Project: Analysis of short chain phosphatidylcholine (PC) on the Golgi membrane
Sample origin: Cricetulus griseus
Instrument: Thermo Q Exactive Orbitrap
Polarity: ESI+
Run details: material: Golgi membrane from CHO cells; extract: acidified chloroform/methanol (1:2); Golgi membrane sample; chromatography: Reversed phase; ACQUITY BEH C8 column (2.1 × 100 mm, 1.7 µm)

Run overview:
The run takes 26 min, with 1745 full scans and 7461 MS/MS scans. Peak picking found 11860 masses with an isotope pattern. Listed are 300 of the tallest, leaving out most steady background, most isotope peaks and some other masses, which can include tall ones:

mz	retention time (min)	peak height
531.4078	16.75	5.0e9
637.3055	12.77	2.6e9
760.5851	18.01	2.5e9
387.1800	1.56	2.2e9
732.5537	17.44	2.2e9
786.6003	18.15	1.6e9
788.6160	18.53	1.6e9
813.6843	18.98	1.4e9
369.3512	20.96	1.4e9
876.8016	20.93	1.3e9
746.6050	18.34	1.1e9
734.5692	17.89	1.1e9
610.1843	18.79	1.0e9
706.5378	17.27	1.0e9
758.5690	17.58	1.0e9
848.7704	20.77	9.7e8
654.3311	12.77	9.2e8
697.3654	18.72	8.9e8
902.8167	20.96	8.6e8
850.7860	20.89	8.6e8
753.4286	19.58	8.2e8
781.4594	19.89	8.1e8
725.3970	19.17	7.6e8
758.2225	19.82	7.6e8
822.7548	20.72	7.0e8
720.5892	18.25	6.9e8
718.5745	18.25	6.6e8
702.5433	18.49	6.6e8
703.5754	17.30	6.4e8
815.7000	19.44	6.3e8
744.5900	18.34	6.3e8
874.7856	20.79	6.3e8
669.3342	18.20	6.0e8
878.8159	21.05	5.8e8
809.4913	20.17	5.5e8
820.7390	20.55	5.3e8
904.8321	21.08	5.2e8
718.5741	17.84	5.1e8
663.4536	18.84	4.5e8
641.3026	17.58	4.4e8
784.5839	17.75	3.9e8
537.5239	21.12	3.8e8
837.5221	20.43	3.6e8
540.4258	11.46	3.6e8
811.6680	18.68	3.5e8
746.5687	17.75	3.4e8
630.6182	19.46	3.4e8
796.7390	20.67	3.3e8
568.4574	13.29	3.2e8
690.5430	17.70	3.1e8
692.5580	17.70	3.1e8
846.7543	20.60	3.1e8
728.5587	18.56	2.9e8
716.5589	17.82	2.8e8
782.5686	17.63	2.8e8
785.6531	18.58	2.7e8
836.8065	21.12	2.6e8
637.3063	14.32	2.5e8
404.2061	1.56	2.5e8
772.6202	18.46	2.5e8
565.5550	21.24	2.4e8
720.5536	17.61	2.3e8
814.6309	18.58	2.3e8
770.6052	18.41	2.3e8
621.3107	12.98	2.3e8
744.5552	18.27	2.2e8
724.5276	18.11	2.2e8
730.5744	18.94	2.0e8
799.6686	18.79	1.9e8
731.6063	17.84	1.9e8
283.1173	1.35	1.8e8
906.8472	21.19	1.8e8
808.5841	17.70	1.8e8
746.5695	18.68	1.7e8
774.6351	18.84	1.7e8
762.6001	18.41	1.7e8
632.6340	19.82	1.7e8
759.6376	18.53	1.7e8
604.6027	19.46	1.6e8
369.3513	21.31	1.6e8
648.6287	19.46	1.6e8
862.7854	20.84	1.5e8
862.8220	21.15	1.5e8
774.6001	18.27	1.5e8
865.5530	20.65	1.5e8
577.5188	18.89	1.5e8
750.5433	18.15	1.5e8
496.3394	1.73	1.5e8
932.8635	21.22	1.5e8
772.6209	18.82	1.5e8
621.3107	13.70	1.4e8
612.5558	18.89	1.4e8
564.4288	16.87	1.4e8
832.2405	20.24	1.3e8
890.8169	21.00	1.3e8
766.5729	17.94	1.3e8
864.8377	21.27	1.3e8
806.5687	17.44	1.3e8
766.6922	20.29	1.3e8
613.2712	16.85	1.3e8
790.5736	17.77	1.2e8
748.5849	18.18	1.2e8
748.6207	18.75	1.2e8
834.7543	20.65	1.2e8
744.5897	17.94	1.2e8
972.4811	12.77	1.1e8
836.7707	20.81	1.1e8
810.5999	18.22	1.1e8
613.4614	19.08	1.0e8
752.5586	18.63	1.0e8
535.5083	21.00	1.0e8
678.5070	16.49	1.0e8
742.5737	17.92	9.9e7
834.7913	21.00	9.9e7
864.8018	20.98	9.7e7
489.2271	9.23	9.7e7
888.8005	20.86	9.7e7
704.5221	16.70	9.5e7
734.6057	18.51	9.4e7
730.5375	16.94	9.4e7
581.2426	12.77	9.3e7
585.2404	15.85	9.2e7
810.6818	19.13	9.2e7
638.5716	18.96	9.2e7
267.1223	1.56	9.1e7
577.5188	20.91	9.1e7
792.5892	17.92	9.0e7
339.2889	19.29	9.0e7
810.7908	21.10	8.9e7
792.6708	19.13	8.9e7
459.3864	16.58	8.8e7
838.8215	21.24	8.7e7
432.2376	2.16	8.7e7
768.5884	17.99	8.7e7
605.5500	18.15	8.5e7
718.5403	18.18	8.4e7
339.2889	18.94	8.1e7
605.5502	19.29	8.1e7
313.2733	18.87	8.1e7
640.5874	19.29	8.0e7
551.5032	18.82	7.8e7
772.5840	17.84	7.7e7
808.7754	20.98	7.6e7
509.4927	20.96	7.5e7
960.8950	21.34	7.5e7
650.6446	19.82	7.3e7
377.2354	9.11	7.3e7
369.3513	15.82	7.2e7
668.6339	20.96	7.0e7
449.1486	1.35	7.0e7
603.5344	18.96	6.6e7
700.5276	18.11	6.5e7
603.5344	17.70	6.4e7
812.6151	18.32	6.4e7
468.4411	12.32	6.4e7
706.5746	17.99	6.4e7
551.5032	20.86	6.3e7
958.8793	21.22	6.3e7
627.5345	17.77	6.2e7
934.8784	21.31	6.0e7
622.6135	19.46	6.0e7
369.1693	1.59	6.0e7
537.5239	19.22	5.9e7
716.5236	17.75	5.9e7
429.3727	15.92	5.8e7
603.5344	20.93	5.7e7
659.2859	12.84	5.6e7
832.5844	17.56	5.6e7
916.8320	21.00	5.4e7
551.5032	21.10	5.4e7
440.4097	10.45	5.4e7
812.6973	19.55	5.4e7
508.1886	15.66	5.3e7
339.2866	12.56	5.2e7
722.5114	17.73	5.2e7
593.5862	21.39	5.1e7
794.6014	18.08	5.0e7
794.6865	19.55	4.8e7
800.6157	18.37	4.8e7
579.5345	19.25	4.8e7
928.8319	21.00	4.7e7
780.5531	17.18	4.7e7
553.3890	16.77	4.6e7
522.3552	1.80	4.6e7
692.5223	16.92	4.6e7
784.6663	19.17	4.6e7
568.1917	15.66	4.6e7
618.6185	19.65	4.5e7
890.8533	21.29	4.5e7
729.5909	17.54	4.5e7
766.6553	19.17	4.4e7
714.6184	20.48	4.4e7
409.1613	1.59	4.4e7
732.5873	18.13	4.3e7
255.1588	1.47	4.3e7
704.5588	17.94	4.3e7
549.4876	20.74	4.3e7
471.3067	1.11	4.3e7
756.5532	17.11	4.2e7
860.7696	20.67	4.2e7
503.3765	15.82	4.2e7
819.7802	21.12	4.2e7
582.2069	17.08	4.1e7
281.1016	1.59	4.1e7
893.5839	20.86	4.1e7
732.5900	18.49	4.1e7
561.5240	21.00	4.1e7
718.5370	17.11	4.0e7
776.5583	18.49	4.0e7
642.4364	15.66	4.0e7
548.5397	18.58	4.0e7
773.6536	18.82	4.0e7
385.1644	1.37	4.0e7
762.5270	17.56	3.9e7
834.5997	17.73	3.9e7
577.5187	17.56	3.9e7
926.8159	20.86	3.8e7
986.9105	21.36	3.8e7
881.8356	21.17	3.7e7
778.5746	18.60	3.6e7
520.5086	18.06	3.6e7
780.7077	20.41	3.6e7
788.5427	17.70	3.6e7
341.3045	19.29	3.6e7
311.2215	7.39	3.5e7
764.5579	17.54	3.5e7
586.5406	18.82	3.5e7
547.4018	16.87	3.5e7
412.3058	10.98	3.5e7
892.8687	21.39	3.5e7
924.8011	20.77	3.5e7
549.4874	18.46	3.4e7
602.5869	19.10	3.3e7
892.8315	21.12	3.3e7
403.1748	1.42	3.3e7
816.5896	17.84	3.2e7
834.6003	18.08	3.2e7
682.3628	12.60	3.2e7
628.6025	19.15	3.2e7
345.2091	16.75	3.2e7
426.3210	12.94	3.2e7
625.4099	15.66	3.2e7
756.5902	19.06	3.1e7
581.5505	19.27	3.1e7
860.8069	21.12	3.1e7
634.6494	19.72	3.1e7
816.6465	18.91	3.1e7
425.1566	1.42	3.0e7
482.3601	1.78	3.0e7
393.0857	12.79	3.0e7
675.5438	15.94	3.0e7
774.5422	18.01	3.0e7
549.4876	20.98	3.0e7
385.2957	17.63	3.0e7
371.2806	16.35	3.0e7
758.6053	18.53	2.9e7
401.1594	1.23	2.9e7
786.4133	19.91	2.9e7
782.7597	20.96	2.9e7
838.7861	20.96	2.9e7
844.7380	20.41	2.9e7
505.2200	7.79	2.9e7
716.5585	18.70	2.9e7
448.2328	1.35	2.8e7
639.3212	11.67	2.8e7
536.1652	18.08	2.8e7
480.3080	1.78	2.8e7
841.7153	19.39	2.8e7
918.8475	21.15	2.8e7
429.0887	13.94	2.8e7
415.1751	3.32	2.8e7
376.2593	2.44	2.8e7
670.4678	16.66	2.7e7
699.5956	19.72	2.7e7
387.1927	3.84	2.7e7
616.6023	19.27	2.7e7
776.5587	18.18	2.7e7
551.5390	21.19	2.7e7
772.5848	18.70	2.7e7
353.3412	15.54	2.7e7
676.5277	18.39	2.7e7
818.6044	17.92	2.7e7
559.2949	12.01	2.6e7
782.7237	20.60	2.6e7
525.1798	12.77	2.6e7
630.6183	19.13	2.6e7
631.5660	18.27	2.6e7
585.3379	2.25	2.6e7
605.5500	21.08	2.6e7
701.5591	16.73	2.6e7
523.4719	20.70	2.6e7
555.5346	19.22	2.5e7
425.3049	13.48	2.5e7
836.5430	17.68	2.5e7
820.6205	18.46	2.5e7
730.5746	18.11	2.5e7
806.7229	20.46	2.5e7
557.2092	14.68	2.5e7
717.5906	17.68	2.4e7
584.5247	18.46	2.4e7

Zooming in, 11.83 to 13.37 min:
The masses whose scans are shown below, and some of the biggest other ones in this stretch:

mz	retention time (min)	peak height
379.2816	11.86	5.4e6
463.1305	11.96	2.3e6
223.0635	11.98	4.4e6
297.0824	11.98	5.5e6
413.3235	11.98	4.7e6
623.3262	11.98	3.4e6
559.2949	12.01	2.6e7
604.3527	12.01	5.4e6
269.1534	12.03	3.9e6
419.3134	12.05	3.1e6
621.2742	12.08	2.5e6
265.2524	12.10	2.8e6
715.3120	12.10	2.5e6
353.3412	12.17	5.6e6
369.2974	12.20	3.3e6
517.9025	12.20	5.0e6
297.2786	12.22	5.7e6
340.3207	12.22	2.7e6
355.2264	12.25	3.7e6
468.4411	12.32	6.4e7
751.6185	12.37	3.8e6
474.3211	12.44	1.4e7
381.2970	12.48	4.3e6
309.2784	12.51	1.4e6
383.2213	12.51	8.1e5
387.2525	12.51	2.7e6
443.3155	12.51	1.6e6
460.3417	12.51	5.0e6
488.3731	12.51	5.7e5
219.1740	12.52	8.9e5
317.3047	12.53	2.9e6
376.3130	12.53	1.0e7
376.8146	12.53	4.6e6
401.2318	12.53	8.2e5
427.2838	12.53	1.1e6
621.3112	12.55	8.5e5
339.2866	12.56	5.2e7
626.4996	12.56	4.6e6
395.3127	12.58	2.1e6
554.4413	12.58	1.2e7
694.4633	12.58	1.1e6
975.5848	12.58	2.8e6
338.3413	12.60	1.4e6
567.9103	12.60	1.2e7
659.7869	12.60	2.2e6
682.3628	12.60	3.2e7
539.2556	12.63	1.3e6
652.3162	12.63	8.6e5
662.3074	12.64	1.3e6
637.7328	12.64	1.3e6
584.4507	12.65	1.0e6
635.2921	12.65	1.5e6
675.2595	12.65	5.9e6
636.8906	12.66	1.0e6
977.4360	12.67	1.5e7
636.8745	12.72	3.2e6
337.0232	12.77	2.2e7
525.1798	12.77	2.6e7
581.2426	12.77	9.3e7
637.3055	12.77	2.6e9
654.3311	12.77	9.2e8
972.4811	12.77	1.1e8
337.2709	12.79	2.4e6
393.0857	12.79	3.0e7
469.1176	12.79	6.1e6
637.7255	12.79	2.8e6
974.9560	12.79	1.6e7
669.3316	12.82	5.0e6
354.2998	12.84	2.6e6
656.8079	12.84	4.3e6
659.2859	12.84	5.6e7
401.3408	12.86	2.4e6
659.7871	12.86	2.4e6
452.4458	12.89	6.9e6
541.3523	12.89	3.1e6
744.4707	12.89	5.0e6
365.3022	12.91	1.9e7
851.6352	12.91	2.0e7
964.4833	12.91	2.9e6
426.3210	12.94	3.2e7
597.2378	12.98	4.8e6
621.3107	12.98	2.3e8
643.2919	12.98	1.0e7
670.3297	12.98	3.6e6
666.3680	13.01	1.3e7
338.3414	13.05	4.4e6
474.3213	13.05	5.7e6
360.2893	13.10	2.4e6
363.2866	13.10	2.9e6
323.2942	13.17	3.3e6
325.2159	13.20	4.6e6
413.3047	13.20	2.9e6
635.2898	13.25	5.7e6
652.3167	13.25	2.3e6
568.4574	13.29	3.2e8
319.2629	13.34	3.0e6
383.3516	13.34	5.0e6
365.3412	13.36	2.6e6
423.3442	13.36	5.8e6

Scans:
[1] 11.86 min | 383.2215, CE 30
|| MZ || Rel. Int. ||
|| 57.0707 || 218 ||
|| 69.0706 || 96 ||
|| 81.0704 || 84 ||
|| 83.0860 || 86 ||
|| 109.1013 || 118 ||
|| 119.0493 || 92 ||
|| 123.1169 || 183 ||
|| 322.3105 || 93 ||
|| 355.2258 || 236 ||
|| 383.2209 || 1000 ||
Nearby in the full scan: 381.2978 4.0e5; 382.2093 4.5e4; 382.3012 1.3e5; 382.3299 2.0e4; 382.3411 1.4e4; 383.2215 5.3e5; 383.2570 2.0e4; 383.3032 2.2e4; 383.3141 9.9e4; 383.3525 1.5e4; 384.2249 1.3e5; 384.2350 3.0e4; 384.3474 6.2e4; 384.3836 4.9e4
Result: Tentative composition C24H31O4+. Confidence 0.73.
Annotated peaks: 383.2209: precursor | 119.0493: C8H7O+ | 109.1013: C8H13+ | 83.0860: C6H11+ | 81.0704: C6H9+ | 69.0706: C5H9+ | 57.0707: C4H9+

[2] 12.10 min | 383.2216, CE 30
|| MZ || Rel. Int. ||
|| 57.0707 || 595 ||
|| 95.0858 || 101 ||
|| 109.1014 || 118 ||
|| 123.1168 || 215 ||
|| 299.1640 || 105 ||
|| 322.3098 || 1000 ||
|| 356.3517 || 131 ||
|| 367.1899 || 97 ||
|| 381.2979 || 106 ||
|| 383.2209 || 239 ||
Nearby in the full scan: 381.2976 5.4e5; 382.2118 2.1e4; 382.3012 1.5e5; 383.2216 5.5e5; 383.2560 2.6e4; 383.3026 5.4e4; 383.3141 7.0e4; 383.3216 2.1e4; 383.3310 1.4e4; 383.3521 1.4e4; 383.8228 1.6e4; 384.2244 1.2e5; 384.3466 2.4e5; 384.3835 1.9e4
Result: Tentative composition C19H36NaO4S+. This ion alone may not settle the call.

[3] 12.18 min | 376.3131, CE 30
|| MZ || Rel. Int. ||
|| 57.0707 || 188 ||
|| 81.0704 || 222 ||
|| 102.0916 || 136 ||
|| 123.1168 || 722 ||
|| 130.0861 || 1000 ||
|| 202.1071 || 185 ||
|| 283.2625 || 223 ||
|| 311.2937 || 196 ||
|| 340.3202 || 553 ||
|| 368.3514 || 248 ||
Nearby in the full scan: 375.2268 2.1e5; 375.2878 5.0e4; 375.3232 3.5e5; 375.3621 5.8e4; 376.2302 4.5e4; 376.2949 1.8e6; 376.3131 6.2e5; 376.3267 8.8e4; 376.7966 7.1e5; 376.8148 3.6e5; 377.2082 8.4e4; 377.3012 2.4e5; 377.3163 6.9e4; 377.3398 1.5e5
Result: By mass alone: 130.0861 C6H12NO2+, 102.0916 C5H12NO+, 81.0704 C6H9+. The spectrum may be mixed.

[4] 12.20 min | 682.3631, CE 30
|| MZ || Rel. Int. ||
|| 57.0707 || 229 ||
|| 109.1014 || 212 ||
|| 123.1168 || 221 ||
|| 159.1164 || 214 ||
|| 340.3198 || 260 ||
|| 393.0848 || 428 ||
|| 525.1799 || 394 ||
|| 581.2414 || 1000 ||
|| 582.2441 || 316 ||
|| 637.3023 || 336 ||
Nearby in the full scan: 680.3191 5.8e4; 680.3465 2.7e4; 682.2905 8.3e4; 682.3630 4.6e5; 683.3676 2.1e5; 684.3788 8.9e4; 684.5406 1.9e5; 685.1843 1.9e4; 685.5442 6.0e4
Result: By mass alone: 109.1014 C8H13+.

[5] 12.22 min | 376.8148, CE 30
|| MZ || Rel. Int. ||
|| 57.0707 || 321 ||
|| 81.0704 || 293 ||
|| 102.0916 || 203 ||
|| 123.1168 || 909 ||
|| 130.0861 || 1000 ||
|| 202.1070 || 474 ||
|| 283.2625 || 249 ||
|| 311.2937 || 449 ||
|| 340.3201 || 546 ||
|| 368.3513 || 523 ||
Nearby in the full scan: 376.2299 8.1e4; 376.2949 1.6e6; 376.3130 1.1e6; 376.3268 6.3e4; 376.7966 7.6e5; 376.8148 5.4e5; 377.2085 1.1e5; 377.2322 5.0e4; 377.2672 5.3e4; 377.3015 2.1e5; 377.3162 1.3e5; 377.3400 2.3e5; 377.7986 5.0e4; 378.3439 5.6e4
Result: By mass alone: 130.0861 C6H12NO2+, 102.0916 C5H12NO+, 81.0704 C6H9+. The spectrum may be mixed.

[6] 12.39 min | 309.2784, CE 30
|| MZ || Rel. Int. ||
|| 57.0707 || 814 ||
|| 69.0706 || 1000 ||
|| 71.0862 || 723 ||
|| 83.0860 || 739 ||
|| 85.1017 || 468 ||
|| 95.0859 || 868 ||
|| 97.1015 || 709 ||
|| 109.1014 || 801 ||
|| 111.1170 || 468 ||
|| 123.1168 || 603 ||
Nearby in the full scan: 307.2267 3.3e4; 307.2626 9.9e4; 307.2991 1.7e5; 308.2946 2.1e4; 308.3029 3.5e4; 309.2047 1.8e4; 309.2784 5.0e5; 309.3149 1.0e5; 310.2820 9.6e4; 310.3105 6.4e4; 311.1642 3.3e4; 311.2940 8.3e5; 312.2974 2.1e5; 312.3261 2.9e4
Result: The ion is C20H37O2+. Confidence 1.00.
Annotated peaks: 111.1170: C8H15+ (C12H22O2 lost) | 109.1014: C8H13+ | 97.1015: C7H13+ | 95.0859: C7H11+ | 85.1017: C6H13+ | 83.0860: C6H11+ | 71.0862: C5H11+ | 69.0706: C5H9+ | 57.0707: C4H9+

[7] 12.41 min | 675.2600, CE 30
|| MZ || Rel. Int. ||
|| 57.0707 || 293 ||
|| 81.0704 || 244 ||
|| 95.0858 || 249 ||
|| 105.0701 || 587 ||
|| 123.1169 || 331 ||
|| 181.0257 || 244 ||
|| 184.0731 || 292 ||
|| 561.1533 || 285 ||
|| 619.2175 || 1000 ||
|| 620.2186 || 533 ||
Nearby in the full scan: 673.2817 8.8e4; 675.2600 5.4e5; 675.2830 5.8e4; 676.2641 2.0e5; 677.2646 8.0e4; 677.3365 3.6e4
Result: By mass alone: 105.0701 C8H9+, 95.0858 C7H11+, 81.0704 C6H9+.

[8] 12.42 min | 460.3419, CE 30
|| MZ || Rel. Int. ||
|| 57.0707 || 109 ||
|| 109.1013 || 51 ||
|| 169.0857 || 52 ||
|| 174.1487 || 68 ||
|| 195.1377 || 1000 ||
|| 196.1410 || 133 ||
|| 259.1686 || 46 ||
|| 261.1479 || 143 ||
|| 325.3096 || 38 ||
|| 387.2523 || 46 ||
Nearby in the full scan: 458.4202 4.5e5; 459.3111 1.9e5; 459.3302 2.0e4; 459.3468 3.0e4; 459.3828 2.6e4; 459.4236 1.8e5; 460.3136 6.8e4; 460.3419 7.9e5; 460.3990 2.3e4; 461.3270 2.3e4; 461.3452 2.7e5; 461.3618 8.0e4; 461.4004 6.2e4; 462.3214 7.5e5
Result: C28H46NO4+; most likely C28H42O4 as [M+NH4]+. No structure assigned. Confidence 0.78.
Annotated peaks: 387.2523: C24H35O4+ (C4H11N lost) | 195.1377: C12H19O2+ | 174.1487: C9H20NO2+ | 169.0857: C9H13O3+ | 109.1013: C8H13+ | 57.0707: C4H9+

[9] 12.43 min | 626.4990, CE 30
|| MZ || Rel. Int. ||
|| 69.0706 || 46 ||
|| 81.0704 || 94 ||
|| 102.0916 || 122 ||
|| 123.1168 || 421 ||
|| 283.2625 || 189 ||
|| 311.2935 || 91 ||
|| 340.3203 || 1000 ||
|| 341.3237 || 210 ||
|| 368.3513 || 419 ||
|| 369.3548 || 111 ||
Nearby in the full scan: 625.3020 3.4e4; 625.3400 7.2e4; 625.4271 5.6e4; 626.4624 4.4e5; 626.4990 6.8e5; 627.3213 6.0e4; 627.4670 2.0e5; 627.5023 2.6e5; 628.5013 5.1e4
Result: By mass alone: 102.0916 C5H12NO+, 81.0704 C6H9+.

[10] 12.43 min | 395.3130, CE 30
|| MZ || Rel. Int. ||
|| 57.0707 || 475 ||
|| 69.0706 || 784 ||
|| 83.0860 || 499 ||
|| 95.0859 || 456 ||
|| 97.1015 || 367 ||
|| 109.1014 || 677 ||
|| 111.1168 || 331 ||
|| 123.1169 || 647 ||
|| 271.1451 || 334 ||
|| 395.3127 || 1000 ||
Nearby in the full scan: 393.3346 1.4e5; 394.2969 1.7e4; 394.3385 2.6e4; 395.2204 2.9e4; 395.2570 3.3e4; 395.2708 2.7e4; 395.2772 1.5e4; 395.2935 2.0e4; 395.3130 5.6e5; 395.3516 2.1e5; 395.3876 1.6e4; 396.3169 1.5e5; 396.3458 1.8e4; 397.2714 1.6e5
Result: By mass alone: 111.1168 C8H15+, 109.1014 C8H13+, 97.1015 C7H13+, 95.0859 C7H11+, 83.0860 C6H11+, 69.0706 C5H9+.

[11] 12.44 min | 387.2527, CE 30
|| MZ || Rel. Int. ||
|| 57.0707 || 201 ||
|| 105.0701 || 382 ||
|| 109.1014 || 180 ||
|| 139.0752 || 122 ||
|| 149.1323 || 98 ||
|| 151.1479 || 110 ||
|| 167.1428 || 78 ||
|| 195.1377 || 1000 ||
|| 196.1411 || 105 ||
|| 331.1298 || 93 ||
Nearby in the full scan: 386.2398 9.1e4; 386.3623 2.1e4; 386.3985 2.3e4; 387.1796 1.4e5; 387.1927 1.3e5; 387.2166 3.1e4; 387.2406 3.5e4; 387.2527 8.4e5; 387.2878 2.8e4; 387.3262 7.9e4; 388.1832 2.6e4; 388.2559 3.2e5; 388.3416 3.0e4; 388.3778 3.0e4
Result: Tentative composition C24H35O4+. The call may need more than this one scan. Confidence 0.62.
Annotated peaks: 195.1377: C12H19O2+ (C12H16O2 lost) | 167.1428: C11H19O+ | 151.1479: C11H19+ | 149.1323: C11H17+ | 139.0752: C8H11O2+ | 109.1014: C8H13+ | 105.0701: C8H9+ | 57.0707: C4H9+
Ranked candidates for C24H34O4 [M+H]+: 3,12-Dioxochol-4-en-24-oic Acid, CC(CCC(=O)O)C1CCC2C3CCC4=CC(=O)CCC4(C)C3CC(=O)C12C: 22% | not listed: 78%

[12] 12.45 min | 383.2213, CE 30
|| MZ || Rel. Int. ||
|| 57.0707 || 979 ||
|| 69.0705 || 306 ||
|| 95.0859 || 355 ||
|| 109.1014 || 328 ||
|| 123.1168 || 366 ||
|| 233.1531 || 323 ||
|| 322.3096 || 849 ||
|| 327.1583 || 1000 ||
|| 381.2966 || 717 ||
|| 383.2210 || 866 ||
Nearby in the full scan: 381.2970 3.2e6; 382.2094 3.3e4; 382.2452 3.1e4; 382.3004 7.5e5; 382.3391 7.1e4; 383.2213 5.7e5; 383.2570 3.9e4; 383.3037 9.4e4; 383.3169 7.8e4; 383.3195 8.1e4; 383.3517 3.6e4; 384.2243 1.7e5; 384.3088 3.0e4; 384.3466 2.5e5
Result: Tentative composition C24H31O4+. Confidence 0.83.
Annotated peaks: 383.2210: precursor | 233.1531: C15H21O2+ (C9H10O2 lost) | 109.1014: C8H13+ | 95.0859: C7H11+ | 69.0705: C5H9+ | 57.0707: C4H9+

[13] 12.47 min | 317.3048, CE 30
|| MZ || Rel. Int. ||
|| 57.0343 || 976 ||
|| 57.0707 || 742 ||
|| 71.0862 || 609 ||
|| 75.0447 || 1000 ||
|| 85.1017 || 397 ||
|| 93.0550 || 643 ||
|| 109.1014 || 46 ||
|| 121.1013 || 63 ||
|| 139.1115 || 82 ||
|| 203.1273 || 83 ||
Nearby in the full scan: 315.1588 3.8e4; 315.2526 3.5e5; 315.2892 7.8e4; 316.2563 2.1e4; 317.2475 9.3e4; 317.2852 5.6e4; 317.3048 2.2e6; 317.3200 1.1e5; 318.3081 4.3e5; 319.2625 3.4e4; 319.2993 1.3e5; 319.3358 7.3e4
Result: Likely the lipid MG O-16:0 (C19H40O3, [M+H]+). Confidence 0.79.
Annotated peaks: 139.1115: C9H15O+ | 121.1013: C9H13+ | 109.1014: C8H13+ | 93.0550: C3H9O3+ | 85.1017: C6H13+ | 75.0447: C3H7O2+ | 71.0862: C5H11+ | 57.0707: C4H9+ | 57.0343: C3H5O+

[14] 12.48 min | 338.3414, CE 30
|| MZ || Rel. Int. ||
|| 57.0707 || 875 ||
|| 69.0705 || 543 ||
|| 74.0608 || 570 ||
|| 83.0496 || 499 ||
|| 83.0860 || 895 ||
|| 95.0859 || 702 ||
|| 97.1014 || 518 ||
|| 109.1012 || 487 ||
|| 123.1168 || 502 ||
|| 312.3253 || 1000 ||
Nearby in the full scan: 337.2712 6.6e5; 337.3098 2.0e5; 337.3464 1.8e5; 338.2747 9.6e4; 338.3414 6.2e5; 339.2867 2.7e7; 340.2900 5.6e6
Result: The ion is C22H44NO+. Confidence 0.99.
Annotated peaks: 109.1012: C8H13+ | 97.1014: C7H13+ | 95.0859: C7H11+ | 83.0860: C6H11+ | 83.0496: C5H7O+ | 74.0608: C3H8NO+ | 69.0705: C5H9+ | 57.0707: C4H9+

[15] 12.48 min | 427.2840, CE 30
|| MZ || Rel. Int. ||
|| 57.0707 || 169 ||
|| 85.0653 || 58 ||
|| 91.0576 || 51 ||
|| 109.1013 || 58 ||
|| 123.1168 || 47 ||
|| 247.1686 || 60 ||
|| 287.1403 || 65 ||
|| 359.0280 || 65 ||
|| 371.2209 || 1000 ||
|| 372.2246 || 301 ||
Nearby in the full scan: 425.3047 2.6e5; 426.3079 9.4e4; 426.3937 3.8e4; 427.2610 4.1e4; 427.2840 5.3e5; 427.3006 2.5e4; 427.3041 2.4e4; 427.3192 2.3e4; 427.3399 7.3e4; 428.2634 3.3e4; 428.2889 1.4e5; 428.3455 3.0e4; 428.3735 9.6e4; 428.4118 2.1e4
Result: Tentative composition C27H39O4+.

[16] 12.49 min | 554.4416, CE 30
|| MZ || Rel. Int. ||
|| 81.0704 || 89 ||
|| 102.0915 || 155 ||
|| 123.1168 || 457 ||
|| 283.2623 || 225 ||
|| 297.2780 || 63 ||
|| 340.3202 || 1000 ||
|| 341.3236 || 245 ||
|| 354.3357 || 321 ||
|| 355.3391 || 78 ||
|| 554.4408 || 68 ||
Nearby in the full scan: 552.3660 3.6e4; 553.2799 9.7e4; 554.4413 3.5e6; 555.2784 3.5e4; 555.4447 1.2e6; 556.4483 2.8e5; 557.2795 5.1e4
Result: The ion is C32H60NO6+.

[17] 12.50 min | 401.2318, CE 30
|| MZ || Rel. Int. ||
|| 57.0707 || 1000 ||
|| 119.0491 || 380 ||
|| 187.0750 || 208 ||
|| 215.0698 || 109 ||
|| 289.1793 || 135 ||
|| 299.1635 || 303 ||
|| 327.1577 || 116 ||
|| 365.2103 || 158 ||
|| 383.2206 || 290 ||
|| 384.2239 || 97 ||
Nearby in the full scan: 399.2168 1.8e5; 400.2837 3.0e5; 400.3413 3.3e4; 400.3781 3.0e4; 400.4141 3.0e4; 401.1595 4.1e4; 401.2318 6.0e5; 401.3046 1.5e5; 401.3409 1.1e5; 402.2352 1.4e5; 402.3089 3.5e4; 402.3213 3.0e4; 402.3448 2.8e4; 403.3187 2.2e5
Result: Tentative composition C24H33O5+. Confidence 0.89.
Annotated peaks: 289.1793: C18H25O3+ (C6H8O2 lost) | 215.0698: C13H11O3+ (C11H22O2 lost) | 187.0750: C12H11O2+ | 119.0491: C8H7O+ | 57.0707: C4H9+

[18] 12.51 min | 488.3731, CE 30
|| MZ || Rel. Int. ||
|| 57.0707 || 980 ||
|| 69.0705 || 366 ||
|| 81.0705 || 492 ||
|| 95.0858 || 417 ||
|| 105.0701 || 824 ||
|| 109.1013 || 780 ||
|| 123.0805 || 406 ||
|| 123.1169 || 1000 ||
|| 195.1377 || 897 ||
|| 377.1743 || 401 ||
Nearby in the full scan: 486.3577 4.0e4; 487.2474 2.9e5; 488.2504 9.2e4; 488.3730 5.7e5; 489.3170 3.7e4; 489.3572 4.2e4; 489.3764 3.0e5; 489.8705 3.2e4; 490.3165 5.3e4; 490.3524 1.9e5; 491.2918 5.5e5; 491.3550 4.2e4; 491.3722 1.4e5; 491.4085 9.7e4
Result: By mass alone: 123.0805 C8H11O+, 109.1013 C8H13+, 105.0701 C8H9+, 95.0858 C7H11+, 81.0705 C6H9+, 69.0705 C5H9+.

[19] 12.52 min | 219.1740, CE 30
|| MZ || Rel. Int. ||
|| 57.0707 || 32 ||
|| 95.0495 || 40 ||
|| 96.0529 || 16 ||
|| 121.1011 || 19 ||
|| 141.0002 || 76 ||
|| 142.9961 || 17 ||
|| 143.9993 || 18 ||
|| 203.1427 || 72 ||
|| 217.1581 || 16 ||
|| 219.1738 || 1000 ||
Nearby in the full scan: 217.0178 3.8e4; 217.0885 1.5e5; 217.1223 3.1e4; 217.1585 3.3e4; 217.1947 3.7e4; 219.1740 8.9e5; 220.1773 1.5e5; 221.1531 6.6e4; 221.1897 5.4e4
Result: Tentative composition C15H23O+. Confidence 0.69.
Annotated peaks: 219.1738: precursor | 203.1427: C14H19O+ (CH4 lost) | 121.1011: C9H13+ (C6H10O lost) | 95.0495: C6H7O+ (C9H16 lost) | 57.0707: C4H9+ (C11H14O lost)

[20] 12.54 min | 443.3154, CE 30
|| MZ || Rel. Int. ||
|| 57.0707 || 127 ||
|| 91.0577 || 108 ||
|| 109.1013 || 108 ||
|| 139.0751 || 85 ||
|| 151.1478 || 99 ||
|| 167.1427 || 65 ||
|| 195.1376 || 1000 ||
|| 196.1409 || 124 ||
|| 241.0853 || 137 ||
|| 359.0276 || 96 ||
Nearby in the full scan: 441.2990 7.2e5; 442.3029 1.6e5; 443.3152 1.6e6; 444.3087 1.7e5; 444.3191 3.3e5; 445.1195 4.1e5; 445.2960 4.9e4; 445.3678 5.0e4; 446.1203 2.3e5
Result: Comes out with scan 8, and the two masses fit one molecule, C28H42O4, as [M+NH4]+ there and [M+H]+ here. The ion is then C28H43O4+.
Annotated peaks: 195.1376: C12H19O2+ | 167.1427: C11H19O+ | 151.1478: C11H19+ | 139.0751: C8H11O2+ | 109.1013: C8H13+ | 57.0707: C4H9+

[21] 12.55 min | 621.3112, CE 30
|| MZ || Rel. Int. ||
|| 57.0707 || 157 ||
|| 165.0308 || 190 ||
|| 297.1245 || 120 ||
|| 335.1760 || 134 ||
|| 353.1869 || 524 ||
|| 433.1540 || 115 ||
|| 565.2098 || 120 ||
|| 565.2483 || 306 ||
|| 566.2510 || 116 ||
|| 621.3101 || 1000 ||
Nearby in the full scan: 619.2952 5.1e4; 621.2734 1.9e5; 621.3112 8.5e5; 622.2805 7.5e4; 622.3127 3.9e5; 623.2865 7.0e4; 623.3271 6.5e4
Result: C33H51O7P2+; most likely C33H50O7P2 as [M+H]+. No structure assigned. Confidence 0.81.
Annotated peaks: 621.3101: precursor | 565.2483: C29H43O7P2+ (C4H8 lost) | 433.1540: C19H31O7P2+ (C14H20 lost) | 335.1760: C12H33O6P2+ | 297.1245: C15H22O4P+ | 165.0308: C5H10O4P+ | 57.0707: C4H9+
Ranked candidates for C33H50O7P2 [M+H]+: CC(C)(C)c1ccc(OP2(=O)OCC3(CO2)COP(=O)(c2ccc(C(C)(C)C)cc2C(C)(C)C)OC3)c(C(C)(C)C)c1 (in silico): 8% | CC(C)(C)c1ccc(OP2OCC3(CO2)COP(=O)(Oc2ccc(C(C)(C)C)cc2C(C)(C)C)OC3)c(C(C)(C)C)c1: 8% | not listed: 84%

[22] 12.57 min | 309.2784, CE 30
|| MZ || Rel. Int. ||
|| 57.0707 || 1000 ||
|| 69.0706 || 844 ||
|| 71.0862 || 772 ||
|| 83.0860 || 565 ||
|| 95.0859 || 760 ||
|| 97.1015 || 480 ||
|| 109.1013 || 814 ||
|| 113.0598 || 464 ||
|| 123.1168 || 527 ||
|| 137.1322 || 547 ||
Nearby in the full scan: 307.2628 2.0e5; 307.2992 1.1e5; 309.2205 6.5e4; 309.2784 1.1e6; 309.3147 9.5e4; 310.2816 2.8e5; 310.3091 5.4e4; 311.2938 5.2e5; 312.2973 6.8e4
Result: The ion is C20H37O2+. Confidence 0.99.
Annotated peaks: 137.1322: C10H17+ (C10H20O2 lost) | 113.0598: C6H9O2+ (C14H28 lost) | 109.1013: C8H13+ | 97.1015: C7H13+ | 95.0859: C7H11+ | 83.0860: C6H11+ | 71.0862: C5H11+ | 69.0706: C5H9+ | 57.0707: C4H9+

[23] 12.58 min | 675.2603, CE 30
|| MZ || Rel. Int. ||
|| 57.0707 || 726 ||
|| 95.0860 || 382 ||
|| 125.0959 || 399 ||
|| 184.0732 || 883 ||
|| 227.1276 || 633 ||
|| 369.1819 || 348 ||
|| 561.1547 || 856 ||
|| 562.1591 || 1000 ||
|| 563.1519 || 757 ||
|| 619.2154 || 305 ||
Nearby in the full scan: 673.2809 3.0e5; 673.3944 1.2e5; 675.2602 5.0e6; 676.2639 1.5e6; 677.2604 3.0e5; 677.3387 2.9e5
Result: By mass alone: 95.0860 C7H11+.

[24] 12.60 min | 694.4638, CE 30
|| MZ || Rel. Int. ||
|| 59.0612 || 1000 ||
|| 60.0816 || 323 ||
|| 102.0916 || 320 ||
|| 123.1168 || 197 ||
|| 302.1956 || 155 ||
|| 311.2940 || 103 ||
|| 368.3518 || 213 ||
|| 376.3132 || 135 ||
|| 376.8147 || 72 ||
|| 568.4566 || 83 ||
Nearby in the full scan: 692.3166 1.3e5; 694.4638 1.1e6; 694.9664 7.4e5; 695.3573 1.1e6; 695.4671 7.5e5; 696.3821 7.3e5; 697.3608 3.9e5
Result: By mass alone: 102.0916 C5H12NO+.

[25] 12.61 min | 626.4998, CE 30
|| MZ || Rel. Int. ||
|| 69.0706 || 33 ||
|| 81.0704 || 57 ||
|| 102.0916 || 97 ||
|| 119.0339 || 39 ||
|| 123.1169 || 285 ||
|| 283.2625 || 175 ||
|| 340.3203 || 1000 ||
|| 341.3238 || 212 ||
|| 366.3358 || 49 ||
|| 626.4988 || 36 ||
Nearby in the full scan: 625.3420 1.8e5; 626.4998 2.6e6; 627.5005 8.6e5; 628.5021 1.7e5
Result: By mass alone: 102.0916 C5H12NO+, 81.0704 C6H9+.

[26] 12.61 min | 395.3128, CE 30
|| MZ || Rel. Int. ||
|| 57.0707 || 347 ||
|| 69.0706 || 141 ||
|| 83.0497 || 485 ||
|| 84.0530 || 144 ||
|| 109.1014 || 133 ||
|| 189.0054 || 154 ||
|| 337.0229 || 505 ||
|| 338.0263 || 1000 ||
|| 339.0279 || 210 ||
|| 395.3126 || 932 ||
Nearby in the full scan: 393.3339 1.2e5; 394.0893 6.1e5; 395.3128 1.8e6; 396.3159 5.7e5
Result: By mass alone: 109.1014 C8H13+, 83.0497 C5H7O+, 69.0706 C5H9+.

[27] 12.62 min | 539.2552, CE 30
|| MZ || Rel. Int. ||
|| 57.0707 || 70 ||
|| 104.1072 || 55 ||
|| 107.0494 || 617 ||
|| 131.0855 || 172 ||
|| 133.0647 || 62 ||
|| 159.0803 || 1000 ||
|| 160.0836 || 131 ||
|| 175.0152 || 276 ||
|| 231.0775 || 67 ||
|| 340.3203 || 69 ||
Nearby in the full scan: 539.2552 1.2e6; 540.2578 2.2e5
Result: By mass alone: 131.0855 C10H11+, 107.0494 C7H7O+, 104.1072 C5H14NO+.

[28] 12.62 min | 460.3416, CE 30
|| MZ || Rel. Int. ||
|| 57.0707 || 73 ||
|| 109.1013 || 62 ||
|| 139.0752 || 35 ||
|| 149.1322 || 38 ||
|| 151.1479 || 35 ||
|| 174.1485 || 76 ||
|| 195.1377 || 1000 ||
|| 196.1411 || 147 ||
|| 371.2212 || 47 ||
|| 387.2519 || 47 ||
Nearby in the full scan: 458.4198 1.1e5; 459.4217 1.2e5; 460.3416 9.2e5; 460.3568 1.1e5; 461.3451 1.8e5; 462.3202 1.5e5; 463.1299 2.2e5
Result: C28H46NO4+; most likely C28H42O4 as [M+NH4]+. No structure assigned. Confidence 0.80.
Annotated peaks: 195.1377: C12H19O2+ | 174.1485: C9H20NO2+ | 109.1013: C8H13+ | 57.0707: C4H9+

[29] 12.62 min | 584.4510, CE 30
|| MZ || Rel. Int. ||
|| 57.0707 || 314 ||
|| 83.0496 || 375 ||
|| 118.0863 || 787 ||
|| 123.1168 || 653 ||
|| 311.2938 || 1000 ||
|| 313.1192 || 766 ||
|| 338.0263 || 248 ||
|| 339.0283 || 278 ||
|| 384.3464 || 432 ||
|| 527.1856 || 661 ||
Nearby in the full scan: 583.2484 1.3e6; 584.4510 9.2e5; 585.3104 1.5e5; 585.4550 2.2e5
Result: By mass alone: 118.0863 C5H12NO2+, 83.0496 C5H7O+.

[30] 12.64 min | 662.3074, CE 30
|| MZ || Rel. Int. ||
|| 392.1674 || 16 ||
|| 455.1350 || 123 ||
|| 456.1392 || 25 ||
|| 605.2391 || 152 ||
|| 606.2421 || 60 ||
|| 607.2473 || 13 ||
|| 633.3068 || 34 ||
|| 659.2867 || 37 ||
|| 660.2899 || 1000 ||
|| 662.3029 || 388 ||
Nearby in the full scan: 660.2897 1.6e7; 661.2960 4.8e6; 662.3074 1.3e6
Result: Formula candidates: C32H50NNaO10P+, score 0.31.

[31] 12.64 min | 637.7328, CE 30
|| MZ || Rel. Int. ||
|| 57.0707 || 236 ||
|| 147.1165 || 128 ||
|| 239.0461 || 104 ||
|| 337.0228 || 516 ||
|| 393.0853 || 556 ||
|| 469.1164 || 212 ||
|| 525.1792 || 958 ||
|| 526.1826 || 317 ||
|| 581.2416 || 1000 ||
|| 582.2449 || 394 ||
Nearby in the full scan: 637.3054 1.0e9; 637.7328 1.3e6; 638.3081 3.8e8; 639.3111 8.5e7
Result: By mass alone: 147.1165 C11H15+. The spectrum may be mixed.

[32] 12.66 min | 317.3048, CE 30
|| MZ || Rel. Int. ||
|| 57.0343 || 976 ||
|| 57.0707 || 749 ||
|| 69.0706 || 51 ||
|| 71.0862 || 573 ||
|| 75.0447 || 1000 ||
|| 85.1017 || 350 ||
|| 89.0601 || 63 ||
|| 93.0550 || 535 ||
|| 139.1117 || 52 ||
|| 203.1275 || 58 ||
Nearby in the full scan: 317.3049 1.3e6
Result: Likely the lipid MG O-16:0 (C19H40O3, [M+H]+). Confidence 0.79.
Annotated peaks: 139.1117: C9H15O+ | 93.0550: C3H9O3+ | 85.1017: C6H13+ | 75.0447: C3H7O2+ | 71.0862: C5H11+ | 69.0706: C5H9+ | 57.0707: C4H9+ | 57.0343: C3H5O+

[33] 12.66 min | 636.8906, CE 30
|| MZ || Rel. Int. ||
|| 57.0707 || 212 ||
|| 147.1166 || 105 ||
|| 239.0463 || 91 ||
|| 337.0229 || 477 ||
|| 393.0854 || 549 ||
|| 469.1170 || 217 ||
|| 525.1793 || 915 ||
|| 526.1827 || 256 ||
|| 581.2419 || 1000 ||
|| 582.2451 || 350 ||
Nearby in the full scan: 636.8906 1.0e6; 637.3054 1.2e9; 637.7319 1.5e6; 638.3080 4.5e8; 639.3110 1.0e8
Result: By mass alone: 147.1166 C11H15+. The spectrum may be mixed.

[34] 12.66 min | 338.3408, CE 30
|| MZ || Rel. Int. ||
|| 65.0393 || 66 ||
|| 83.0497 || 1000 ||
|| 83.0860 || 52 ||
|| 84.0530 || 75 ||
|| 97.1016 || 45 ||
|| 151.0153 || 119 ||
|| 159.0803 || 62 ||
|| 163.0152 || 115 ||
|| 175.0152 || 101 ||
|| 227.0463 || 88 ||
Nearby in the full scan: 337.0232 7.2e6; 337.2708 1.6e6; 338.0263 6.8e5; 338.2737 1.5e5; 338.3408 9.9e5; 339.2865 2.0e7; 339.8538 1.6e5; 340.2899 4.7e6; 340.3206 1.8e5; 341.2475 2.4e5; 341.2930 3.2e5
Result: The ion is C22H44NO+. A better scan would help confirm this. Confidence 0.96.
Annotated peaks: 97.1016: C7H13+ | 83.0860: C6H11+ | 83.0497: C5H7O+ | 65.0393: C5H5+

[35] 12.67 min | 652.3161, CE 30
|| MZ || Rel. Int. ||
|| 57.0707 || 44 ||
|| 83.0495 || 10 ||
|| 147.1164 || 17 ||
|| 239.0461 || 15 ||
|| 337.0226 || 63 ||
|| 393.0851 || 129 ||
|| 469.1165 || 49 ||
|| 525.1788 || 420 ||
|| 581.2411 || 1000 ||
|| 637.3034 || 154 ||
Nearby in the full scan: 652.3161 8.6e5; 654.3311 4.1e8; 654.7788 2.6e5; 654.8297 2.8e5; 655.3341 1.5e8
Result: Formula candidates: C33H50NO10S+, score 0.10.

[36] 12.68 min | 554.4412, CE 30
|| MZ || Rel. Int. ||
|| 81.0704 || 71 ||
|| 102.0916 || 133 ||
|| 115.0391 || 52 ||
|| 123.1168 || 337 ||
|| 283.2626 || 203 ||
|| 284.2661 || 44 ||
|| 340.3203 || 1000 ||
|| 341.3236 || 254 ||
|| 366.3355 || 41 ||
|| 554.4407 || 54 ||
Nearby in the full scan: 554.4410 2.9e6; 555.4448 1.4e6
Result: The ion is C32H60NO6+.

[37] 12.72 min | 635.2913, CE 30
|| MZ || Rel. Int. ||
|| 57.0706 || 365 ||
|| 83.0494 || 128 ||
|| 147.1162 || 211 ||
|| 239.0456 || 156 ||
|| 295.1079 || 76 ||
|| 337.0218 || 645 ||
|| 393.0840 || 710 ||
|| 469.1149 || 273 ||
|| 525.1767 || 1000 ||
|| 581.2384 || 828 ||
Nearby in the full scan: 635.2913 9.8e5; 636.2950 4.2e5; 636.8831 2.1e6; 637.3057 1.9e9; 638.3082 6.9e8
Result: By mass alone: 83.0494 C5H7O+, 57.0706 C4H9+.

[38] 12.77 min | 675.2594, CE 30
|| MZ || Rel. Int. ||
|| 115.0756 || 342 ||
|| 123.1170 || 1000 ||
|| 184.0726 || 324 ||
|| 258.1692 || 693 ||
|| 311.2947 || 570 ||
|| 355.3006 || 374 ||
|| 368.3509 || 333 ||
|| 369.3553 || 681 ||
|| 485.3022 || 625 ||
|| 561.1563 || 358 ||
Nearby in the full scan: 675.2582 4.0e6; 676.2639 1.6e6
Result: By mass alone: 115.0756 C6H11O2+.

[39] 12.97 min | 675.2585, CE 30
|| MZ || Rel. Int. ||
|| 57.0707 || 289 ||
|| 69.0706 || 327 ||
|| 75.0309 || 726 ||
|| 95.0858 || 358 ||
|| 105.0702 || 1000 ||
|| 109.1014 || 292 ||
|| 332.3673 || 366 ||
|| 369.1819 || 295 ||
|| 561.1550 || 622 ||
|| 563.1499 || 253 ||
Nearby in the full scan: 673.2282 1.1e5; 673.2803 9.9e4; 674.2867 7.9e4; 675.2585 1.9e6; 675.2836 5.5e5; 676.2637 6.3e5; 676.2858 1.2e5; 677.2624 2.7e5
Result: By mass alone: 109.1014 C8H13+, 105.0702 C8H9+, 95.0858 C7H11+.

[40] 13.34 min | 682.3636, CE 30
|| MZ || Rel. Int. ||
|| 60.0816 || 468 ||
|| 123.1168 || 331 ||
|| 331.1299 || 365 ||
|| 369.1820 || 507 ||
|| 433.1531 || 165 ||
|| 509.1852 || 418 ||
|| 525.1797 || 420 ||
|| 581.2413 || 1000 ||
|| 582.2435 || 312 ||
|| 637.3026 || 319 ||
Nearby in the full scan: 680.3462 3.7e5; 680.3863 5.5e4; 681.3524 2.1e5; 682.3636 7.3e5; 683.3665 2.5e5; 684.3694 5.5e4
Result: Unassigned.

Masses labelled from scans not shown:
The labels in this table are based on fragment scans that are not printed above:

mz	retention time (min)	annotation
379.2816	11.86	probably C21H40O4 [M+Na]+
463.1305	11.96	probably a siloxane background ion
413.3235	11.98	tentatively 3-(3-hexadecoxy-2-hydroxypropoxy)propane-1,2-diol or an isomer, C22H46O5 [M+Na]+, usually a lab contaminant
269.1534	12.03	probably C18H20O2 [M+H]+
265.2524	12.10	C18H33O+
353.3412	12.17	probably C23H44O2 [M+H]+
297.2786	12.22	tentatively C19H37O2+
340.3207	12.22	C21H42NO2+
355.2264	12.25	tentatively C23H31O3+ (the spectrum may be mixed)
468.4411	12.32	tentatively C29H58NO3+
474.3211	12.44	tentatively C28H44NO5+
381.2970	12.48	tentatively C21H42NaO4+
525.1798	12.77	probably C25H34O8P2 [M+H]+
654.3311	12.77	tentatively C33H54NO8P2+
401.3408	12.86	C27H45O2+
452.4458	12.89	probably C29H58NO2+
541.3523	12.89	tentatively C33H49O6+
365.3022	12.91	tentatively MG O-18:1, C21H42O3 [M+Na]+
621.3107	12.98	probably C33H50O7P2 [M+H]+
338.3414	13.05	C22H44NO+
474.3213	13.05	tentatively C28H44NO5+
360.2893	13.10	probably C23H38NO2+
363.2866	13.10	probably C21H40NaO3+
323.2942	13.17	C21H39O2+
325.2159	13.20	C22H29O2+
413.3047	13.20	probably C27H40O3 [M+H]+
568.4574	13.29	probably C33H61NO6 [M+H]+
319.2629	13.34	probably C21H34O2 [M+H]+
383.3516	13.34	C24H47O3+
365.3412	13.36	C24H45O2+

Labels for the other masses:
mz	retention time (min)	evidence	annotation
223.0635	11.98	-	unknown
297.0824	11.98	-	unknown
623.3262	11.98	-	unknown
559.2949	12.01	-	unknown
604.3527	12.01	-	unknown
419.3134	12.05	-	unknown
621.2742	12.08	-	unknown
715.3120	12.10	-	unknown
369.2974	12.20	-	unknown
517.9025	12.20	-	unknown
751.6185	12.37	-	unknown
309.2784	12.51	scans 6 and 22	C20H37O2+
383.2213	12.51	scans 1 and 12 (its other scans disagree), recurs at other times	tentatively C24H31O4+ (perhaps background, or a peak's tail)
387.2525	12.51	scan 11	tentatively C24H35O4+
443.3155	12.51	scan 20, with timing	probably [M+H]+ of the molecule that gives 460.3417 (C28H42O4)
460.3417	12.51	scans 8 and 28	probably C28H42O4 [M+NH4]+
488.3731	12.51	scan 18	unknown
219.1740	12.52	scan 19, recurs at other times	tentatively C15H23O+ (perhaps background, or a peak's tail)
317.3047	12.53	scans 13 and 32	likely MG O-16:0, C19H40O3 [M+H]+
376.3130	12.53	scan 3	unknown
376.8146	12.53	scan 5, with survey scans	probably an isotope peak of 376.3130
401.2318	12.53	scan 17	tentatively C24H33O5+
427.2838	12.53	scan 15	tentatively C27H39O4+
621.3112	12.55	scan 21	probably C33H50O7P2 [M+H]+
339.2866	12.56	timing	probably [M+Na]+ of the molecule that gives 317.3047 (likely MG O-16:0)
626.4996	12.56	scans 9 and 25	unknown
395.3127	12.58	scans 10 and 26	unknown
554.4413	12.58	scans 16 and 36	probably C32H60NO6+
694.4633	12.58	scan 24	unknown
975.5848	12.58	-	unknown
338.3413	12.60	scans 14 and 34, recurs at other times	C22H44NO+ (perhaps background, or a peak's tail)
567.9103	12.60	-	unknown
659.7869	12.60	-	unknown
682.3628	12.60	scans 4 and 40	unknown
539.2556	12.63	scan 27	unknown
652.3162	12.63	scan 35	unknown
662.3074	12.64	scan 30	unknown
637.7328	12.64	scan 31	unknown
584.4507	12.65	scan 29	unknown
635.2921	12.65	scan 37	unknown
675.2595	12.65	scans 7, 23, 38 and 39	unknown
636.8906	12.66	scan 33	unknown
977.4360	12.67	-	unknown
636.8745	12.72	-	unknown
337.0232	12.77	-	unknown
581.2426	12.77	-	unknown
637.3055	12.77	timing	probably [M+H]+ of the molecule that gives 654.3311 (tentatively C33H50O8P2)
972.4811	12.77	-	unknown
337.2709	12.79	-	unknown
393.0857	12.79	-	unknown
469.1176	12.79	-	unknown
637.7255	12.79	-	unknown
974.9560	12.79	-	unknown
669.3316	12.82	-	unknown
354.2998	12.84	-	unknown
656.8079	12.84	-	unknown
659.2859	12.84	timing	probably [M+Na]+ of the molecule that gives 654.3311 (tentatively C33H50O8P2)
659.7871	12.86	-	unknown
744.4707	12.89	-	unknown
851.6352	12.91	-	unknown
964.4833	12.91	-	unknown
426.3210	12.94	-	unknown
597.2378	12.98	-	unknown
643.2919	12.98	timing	probably [M+Na]+ of the molecule that gives 621.3107 (C33H50O7P2)
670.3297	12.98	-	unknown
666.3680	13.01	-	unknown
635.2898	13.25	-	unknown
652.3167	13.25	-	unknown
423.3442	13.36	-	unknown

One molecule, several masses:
- At 12.51 min, 2 masses probably come from one molecule, C28H42O4: 460.3417 [M+NH4]+ and 443.3155 [M+H]+.
- At 12.53 min, 2 masses probably come from one molecule, likely MG O-16:0 (C19H40O3): 317.3047 [M+H]+ and 339.2866 [M+Na]+.
- At 12.77 min, 3 masses probably come from one molecule, C33H50O8P2: 654.3311 [M+NH4]+, 637.3055 [M+H]+ and 659.2859 [M+Na]+.
- At 12.98 min, 2 masses probably come from one molecule, C33H50O7P2: 621.3107 [M+H]+ and 643.2919 [M+Na]+.